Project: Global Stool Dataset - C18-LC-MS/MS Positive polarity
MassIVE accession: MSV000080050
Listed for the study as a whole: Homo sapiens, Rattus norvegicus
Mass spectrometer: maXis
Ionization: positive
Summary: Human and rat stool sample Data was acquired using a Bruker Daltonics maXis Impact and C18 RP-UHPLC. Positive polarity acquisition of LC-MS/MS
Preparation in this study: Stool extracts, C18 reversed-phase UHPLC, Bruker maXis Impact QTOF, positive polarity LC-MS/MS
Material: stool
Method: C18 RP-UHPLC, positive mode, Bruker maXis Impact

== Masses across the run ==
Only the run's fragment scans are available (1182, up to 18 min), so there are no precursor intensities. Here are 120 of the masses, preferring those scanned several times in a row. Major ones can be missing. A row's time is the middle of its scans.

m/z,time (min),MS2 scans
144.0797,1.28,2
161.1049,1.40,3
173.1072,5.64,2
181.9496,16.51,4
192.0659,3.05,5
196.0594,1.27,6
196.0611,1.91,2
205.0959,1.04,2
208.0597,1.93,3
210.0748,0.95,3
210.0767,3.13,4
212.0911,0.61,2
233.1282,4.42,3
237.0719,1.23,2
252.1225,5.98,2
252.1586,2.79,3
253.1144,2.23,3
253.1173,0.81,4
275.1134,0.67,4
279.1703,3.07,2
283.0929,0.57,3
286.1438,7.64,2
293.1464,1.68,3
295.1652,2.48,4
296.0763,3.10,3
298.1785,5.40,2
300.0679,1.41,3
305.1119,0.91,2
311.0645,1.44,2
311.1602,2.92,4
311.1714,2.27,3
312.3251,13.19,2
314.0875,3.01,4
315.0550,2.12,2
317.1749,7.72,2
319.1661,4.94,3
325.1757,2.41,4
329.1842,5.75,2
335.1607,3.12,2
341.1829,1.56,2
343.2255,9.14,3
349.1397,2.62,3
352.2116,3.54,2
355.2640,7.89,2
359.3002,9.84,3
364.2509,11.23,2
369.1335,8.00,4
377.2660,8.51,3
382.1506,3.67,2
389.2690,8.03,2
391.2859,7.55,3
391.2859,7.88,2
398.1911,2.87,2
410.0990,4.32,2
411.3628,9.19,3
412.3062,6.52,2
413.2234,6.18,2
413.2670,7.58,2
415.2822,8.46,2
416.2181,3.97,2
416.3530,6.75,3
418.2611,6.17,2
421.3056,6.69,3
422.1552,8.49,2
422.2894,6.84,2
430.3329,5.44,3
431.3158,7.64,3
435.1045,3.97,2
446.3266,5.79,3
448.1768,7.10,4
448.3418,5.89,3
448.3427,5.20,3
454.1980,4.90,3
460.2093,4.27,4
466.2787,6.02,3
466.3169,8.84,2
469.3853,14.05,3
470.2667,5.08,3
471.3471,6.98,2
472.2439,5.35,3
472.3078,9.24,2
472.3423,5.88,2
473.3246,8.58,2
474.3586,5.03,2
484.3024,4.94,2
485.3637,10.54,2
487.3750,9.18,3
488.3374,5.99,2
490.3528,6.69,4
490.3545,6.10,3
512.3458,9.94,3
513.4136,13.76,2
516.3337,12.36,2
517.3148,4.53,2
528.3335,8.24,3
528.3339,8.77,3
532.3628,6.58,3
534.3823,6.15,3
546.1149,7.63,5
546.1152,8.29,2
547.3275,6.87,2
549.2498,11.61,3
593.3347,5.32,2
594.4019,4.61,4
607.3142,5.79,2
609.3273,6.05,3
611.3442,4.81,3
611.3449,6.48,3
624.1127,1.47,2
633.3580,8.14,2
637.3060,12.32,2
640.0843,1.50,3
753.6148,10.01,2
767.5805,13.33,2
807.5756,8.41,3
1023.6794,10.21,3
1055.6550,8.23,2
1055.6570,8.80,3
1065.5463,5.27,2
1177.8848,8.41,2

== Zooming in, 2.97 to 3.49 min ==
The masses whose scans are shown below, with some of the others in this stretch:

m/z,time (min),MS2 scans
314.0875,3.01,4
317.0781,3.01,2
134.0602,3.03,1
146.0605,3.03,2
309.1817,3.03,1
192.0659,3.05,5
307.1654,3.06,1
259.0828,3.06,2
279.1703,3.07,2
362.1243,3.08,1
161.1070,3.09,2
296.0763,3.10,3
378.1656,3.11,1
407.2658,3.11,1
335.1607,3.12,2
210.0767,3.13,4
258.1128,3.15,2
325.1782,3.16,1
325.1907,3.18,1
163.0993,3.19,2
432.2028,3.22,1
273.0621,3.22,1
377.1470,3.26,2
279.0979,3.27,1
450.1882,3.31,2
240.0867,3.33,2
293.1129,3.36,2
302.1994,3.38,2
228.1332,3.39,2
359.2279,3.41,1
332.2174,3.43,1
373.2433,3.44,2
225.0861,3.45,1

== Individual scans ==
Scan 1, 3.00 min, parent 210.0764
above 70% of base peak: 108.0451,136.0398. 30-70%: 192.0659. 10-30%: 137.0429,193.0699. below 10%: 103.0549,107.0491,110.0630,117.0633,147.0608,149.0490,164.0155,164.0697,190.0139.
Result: Likely 2-hydroxy-5-(propanoylamino)benzoic acid, CCC(=O)Nc1ccc(O)c(C(=O)O)c1 (C10H11NO4, [M+H]+). Confidence 0.76. Likely class: Benzene and substituted derivatives.
Ranked candidates for C10H11NO4 [M+H]+:
  2-hydroxy-5-(propanoylamino)benzoic acid, CCC(=O)Nc1ccc(O)c(C(=O)O)c1: 0.76
  not listed: 0.24
Peaks:
  m/z 103.0549 C8H7+
  m/z 107.0491 C7H7O+
  m/z 108.0451 C6H6NO+
  m/z 136.0398 C7H6NO2+
  m/z 164.0697 C9H10NO2+
  m/z 192.0659 C10H10NO3+

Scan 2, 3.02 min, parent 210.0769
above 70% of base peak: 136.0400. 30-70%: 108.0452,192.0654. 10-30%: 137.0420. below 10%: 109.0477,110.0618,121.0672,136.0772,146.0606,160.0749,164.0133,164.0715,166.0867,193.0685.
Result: Likely 2-hydroxy-5-(propanoylamino)benzoic acid, CCC(=O)Nc1ccc(O)c(C(=O)O)c1 (C10H11NO4, [M+H]+). Confidence 0.77. Likely class: Benzene and substituted derivatives.
Ranked candidates for C10H11NO4 [M+H]+:
  2-hydroxy-5-(propanoylamino)benzoic acid, CCC(=O)Nc1ccc(O)c(C(=O)O)c1: 0.77
  not listed: 0.23
Peaks:
  m/z 108.0452 C6H6NO+
  m/z 136.0400 C7H6NO2+
  m/z 146.0606 C9H8NO+
  m/z 164.0715 C9H10NO2+
  m/z 166.0867 C9H12NO2+
  m/z 192.0654 C10H10NO3+

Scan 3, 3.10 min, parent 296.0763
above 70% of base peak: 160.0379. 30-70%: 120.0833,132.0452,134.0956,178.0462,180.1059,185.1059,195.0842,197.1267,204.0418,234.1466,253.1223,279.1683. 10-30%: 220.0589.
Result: Tentative composition C13H14NO7+. Some main peaks are unassigned, so the spectrum may be mixed.

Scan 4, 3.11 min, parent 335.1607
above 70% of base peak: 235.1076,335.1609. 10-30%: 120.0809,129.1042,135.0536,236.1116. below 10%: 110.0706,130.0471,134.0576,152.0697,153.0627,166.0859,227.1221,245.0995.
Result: C17H23N2O5+; most likely C17H22N2O5 as [M+H]+. No structure assigned. A better scan would help confirm this. Confidence 0.74.
Peaks:
  m/z 120.0809 C8H10N+
  m/z 135.0536 C7H7N2O+
  m/z 152.0697 C8H10NO2+
  m/z 166.0859 C9H12NO2+
  m/z 235.1076 C12H15N2O3+
  m/z 335.1609 precursor

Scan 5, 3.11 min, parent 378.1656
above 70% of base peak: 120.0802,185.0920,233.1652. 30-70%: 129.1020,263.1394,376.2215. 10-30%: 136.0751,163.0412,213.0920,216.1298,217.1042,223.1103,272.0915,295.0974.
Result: Tentative composition C18H24N3O6+. Confidence 0.71.
Peaks:
  m/z 120.0802 C8H10N+
  m/z 129.1020 C6H13N2O+
  m/z 136.0751 C8H10NO+
  m/z 185.0920 C8H13N2O3+
  m/z 213.0920 C14H13O2+
  m/z 223.1103 C16H15O+
  m/z 233.1652 C14H21N2O+
  m/z 263.1394 C14H19N2O3+
  m/z 272.0915 C15H14NO4+

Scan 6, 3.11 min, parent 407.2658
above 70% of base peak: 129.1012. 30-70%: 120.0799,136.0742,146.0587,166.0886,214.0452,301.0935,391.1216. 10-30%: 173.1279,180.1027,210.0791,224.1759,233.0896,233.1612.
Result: C21H35N4O4+; most likely C21H34N4O4 as [M+H]+. No structure assigned. A better scan would help confirm this. Confidence 0.77.
Ranked candidates for C21H34N4O4 [M+H]+:
  Lys-Phe-Leu, CC(C)CC(NC(=O)C(Cc1ccccc1)NC(=O)C(N)CCCCN)C(=O)O: 0.15
  Lys-Phe-Ile, CCC(C)C(NC(=O)C(Cc1ccccc1)NC(=O)C(N)CCCCN)C(=O)O: 0.06
  not listed: 0.79
Peaks:
  m/z 120.0799 C8H10N+
  m/z 129.1012 C6H13N2O+
  m/z 173.1279 C8H17N2O2+
  m/z 180.1027 C10H14NO2+
  m/z 224.1759 C12H22N3O+
  m/z 233.1612 C9H21N4O3+

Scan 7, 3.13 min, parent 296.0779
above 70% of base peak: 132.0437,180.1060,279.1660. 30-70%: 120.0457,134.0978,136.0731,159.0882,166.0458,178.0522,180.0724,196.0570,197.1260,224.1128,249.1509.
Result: Tentative composition C13H14NO7+. This ion alone may not settle the call. Some main peaks are unassigned, so the spectrum may be mixed.

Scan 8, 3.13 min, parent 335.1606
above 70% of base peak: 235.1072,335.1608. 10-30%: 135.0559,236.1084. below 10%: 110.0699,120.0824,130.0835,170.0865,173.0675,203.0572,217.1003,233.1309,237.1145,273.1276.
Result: Tentative composition C17H23N2O5+. Confidence 0.57.
Peaks:
  m/z 135.0559 C7H7N2O+
  m/z 235.1072 C12H15N2O3+
  m/z 335.1608 precursor

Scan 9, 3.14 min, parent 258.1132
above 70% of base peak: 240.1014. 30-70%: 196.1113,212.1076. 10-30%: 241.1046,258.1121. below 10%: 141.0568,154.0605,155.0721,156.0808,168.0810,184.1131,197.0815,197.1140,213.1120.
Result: C15H16NO3+; most likely C15H15NO3 as [M+H]+. No structure assigned. Confidence 0.91.
Peaks:
  m/z 184.1131 C13H14N+
  m/z 196.1113 C14H14N+
  m/z 212.1076 C14H14NO+
  m/z 240.1014 C15H14NO2+
  m/z 258.1121 precursor

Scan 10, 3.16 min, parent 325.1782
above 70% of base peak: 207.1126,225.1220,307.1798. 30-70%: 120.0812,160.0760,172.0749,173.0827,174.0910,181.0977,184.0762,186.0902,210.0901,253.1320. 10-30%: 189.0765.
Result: Fragments with one fitting formula: 120.0812 C8H10N+. Possible markers: 120.0812 (phenylalanine immonium).

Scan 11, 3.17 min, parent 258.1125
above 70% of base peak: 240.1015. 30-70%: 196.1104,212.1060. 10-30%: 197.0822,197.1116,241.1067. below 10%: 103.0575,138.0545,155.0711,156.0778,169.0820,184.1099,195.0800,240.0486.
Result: C15H16NO3+; most likely C15H15NO3 as [M+H]+. No structure assigned. Confidence 0.83.
Peaks:
  m/z 138.0545 C7H8NO2+
  m/z 155.0711 C8H11O3+
  m/z 195.0800 C14H11O+
  m/z 196.1104 C14H14N+
  m/z 212.1060 C14H14NO+
  m/z 240.1015 C15H14NO2+

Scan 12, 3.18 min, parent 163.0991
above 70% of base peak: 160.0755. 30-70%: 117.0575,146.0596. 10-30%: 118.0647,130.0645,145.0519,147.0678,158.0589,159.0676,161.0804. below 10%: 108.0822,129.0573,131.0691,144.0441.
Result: Precursor loses C2H6O to 117.0575. Fragments with one fitting formula: 118.0647 C8H8N+.

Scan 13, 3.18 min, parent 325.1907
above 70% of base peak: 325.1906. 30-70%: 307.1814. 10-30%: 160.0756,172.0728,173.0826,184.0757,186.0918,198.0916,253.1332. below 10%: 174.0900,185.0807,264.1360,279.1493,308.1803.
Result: Precursor loses H2O to 307.1814, C2H6O to 279.1493.

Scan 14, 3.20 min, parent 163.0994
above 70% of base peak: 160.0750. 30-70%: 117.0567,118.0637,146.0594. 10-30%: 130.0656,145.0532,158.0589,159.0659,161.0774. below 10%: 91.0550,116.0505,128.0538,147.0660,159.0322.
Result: Precursor loses C2H6O to 117.0567. Fragments with one fitting formula: 116.0505 C8H6N+, 91.0550 C7H7+.

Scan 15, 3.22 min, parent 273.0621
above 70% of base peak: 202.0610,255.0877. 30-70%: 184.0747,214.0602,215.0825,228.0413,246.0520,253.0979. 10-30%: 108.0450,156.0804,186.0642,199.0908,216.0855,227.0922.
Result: Precursor loses HCN to 246.0520, CH3NO to 228.0413. Fragments with one fitting formula: 108.0450 C6H6NO+.

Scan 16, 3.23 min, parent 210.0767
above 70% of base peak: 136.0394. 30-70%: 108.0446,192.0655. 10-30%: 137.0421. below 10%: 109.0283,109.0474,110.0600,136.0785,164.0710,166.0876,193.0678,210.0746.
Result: The ion is C10H12NO4+. Confidence 1.00.
Peaks:
  m/z 108.0446 C6H6NO+
  m/z 110.0600 C6H8NO+
  m/z 136.0394 C7H6NO2+
  m/z 164.0710 C9H10NO2+
  m/z 192.0655 C10H10NO3+
  m/z 210.0746 precursor

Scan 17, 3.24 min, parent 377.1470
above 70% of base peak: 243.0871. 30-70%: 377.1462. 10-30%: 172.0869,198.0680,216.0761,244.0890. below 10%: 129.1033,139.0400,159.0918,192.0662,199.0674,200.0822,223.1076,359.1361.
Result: Best structure, with high confidence: Riboflavin, Cc1cc2nc3c(=O)[nH]c(=O)nc-3n(CC(O)C(O)C(O)CO)c2cc1C (C17H20N4O6, [M+H]+). Confidence 0.90. Likely class: Pteridines and derivatives.
Ranked candidates for C17H20N4O6 [M+H]+:
  Riboflavin, Cc1cc2nc3c(=O)[nH]c(=O)nc-3n(CC(O)C(O)C(O)CO)c2cc1C: 0.90
  not listed: 0.10
Peaks:
  m/z 129.1033 C6H13N2O+
  m/z 139.0400 C7H7O3+
  m/z 159.0918 C10H11N2+
  m/z 172.0869 C10H10N3+
  m/z 192.0662 C10H10NO3+
  m/z 200.0822 C11H10N3O+
  m/z 216.0761 C11H10N3O2+
  m/z 223.1076 C11H15N2O3+
  m/z 359.1361 C17H19N4O5+
  m/z 377.1462 precursor

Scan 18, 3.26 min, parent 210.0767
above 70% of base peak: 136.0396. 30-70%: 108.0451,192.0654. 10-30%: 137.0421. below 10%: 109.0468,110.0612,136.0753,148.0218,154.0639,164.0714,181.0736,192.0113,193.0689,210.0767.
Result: The ion is C10H12NO4+. Confidence 1.00. Likely class: Benzene and substituted derivatives.
Peaks:
  m/z 108.0451 C6H6NO+
  m/z 136.0396 C7H6NO2+
  m/z 164.0714 C9H10NO2+
  m/z 192.0654 C10H10NO3+
  m/z 210.0767 precursor

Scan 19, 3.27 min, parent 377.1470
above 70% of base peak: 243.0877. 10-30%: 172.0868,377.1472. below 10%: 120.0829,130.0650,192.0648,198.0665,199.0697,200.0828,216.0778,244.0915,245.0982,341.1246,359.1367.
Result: Best structure, with high confidence: Riboflavin, Cc1cc2nc3c(=O)[nH]c(=O)nc-3n(CC(O)C(O)C(O)CO)c2cc1C (C17H20N4O6, [M+H]+). Confidence 0.92. Likely class: Pteridines and derivatives.
Ranked candidates for C17H20N4O6 [M+H]+:
  Riboflavin, Cc1cc2nc3c(=O)[nH]c(=O)nc-3n(CC(O)C(O)C(O)CO)c2cc1C: 0.92
  not listed: 0.08
Peaks:
  m/z 172.0868 C10H10N3+
  m/z 198.0665 C11H8N3O+
  m/z 359.1367 C17H19N4O5+
  m/z 377.1472 precursor

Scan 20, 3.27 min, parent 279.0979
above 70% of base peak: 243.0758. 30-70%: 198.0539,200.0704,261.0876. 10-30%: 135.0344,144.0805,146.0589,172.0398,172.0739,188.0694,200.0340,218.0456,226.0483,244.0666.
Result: Likely metal adduct ion. Confidence 0.65.

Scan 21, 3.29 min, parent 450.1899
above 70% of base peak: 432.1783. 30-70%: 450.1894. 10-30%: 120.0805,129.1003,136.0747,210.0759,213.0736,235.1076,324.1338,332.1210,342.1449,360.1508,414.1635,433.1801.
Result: Precursor loses H2O to 432.1783. Fragments with one fitting formula: 120.0805 C8H10N+.

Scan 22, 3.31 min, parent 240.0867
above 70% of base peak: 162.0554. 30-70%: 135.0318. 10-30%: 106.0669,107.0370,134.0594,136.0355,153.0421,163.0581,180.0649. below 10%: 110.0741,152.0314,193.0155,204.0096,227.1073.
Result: C11H14NO5+; most likely C11H13NO5 as [M+H]+. No structure assigned. Confidence 0.96. Likely class: Carboxylic acids and derivatives.
Peaks:
  m/z 134.0594 C8H8NO+
  m/z 162.0554 C9H8NO2+
  m/z 180.0649 C9H10NO3+

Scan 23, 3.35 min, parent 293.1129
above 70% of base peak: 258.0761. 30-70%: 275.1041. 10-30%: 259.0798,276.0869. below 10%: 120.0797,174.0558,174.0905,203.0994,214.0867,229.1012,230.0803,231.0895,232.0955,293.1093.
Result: The ion is C14H17N2O5+. Confidence 1.00.
Peaks:
  m/z 120.0797 C8H10N+
  m/z 174.0558 C10H8NO2+
  m/z 174.0905 C11H12NO+
  m/z 214.0867 C13H12NO2+
  m/z 230.0803 C13H12NO3+
  m/z 232.0955 C13H14NO3+
  m/z 258.0761 C14H12NO4+
  m/z 275.1041 C14H15N2O4+
  m/z 276.0869 C14H14NO5+
  m/z 293.1093 precursor

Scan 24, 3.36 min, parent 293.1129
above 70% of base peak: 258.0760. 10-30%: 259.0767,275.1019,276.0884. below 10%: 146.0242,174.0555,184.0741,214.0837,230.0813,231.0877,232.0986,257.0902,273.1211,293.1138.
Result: The ion is C14H17N2O5+. Confidence 1.00.
Peaks:
  m/z 174.0555 C10H8NO2+
  m/z 230.0813 C13H12NO3+
  m/z 257.0902 C14H13N2O3+
  m/z 258.0760 C14H12NO4+
  m/z 275.1019 C14H15N2O4+
  m/z 293.1138 precursor

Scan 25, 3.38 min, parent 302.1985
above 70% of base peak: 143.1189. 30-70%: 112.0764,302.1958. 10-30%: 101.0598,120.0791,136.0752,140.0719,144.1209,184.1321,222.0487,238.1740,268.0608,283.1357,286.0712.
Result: Fragments with one fitting formula: 143.1189 C7H15N2O+, 112.0764 C6H10NO+.

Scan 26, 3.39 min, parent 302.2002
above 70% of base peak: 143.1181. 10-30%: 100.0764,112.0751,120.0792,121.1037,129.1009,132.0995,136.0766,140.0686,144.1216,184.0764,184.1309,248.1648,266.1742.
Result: Fragments with one fitting formula: 100.0764 C5H10NO+.

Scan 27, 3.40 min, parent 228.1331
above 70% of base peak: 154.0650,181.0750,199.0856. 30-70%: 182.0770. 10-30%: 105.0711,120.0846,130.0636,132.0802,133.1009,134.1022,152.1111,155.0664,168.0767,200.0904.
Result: Unassigned.

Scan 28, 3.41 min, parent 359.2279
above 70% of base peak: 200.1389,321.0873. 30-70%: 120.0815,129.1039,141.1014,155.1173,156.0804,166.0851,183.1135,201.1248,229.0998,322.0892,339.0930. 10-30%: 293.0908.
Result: [M+H]+ of C16H30N4O5; a weak lead is Asn-Ile-Leu, CCC(C)C(NC(=O)C(N)CC(N)=O)C(=O)NC(CC(C)C)C(=O)O or something close to it. A better scan would help confirm this. Confidence 0.51.
Peaks:
  m/z 120.0815 C8H10N+
  m/z 141.1014 C7H13N2O+
  m/z 155.1173 C8H15N2O+
  m/z 156.0804 C11H10N+
  m/z 166.0851 C9H12NO2+
  m/z 183.1135 C9H15N2O2+
  m/z 200.1389 C9H18N3O2+

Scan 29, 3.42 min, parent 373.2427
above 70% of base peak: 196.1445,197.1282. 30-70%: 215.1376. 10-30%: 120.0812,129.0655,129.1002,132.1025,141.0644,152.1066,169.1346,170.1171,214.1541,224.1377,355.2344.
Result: C17H33N4O5+; most likely C17H32N4O5 as [M+H]+. No structure assigned. Confidence 0.83.
Peaks:
  m/z 120.0812 C8H10N+
  m/z 129.0655 C5H9N2O2+
  m/z 132.1025 C6H14NO2+
  m/z 141.0644 C6H9N2O2+
  m/z 152.1066 C9H14NO+
  m/z 170.1171 C9H16NO2+
  m/z 196.1445 C10H18N3O+
  m/z 197.1282 C10H17N2O2+
  m/z 214.1541 C10H20N3O2+
  m/z 215.1376 C10H19N2O3+
  m/z 224.1377 C11H18N3O2+
  m/z 355.2344 C17H31N4O4+

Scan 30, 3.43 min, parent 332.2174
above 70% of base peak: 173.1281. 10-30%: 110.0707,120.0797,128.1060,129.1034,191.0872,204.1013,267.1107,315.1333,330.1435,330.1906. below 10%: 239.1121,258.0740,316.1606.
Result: Tentative composition C15H30N3O5+. Confidence 0.59.
Ranked candidates for C15H29N3O5 [M+H]+:
  Thr-Val-Leu, CC(C)CC(NC(=O)C(NC(=O)C(N)C(C)O)C(C)C)C(=O)O: 0.11
  Ser-Leu-Leu, CC(C)CC(NC(=O)C(CC(C)C)NC(=O)C(N)CO)C(=O)O: 0.07
  Ser-Ile-Leu, CCC(C)C(NC(=O)C(N)CO)C(=O)NC(CC(C)C)C(=O)O: 0.05
  Ser-Ile-Ile, CCC(C)C(NC(=O)C(NC(=O)C(N)CO)C(C)CC)C(=O)O: 0.05
  not listed: 0.72
Peaks:
  m/z 110.0707 C5H8N3+
  m/z 120.0797 C8H10N+
  m/z 128.1060 C7H14NO+
  m/z 173.1281 C8H17N2O2+
  m/z 204.1013 C12H14NO2+

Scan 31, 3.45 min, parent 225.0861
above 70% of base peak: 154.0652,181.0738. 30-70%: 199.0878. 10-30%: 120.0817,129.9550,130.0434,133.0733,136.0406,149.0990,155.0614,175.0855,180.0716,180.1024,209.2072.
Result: Fragments with one fitting formula: 120.0817 C8H10N+. Possible markers: 120.0817 (phenylalanine immonium).

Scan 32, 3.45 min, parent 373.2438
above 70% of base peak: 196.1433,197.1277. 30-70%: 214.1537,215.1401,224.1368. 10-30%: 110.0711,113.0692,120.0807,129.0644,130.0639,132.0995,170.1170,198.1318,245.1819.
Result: C17H33N4O5+; most likely C17H32N4O5 as [M+H]+. No structure assigned. Confidence 0.81.
Peaks:
  m/z 110.0711 C5H8N3+
  m/z 120.0807 C8H10N+
  m/z 129.0644 C5H9N2O2+
  m/z 130.0639 C9H8N+
  m/z 170.1170 C9H16NO2+
  m/z 196.1433 C10H18N3O+
  m/z 197.1277 C10H17N2O2+
  m/z 214.1537 C10H20N3O2+
  m/z 215.1401 C10H19N2O3+

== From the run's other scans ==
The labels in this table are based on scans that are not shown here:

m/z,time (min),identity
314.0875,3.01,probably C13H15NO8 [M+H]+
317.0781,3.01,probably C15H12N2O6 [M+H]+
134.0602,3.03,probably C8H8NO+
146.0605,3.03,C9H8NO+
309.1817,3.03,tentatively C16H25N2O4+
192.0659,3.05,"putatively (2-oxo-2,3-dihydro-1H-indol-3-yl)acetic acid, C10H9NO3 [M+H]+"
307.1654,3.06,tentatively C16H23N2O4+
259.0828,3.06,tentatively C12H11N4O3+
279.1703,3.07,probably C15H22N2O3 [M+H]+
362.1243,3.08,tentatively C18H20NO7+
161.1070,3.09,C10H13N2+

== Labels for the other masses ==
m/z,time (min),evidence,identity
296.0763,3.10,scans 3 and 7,tentatively C13H14NO7+ (the spectrum may be mixed)
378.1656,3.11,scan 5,tentatively C18H24N3O6+
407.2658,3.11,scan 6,probably C21H34N4O4 [M+H]+
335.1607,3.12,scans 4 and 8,probably C17H22N2O5 [M+H]+
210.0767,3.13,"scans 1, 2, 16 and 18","likely 2-hydroxy-5-(propanoylamino)benzoic acid, C10H11NO4 [M+H]+"
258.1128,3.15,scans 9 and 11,probably C15H15NO3 [M+H]+
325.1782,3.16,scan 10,unknown
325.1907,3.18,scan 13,unknown
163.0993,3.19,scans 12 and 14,unknown
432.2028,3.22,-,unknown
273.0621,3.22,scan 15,unknown
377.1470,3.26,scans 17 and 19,"Riboflavin, C17H20N4O6 [M+H]+"
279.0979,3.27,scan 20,probably a metal adduct ion
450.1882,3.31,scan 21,unknown
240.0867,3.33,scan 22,probably C11H13NO5 [M+H]+
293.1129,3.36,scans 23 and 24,C14H17N2O5+
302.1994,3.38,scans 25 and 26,unknown
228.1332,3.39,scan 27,unknown
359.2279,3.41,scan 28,"tentatively Asn-Ile-Leu or an isomer, C16H30N4O5 [M+H]+"
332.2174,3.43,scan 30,tentatively C15H30N3O5+
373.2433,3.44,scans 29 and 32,probably C17H32N4O5 [M+H]+
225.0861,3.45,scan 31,unknown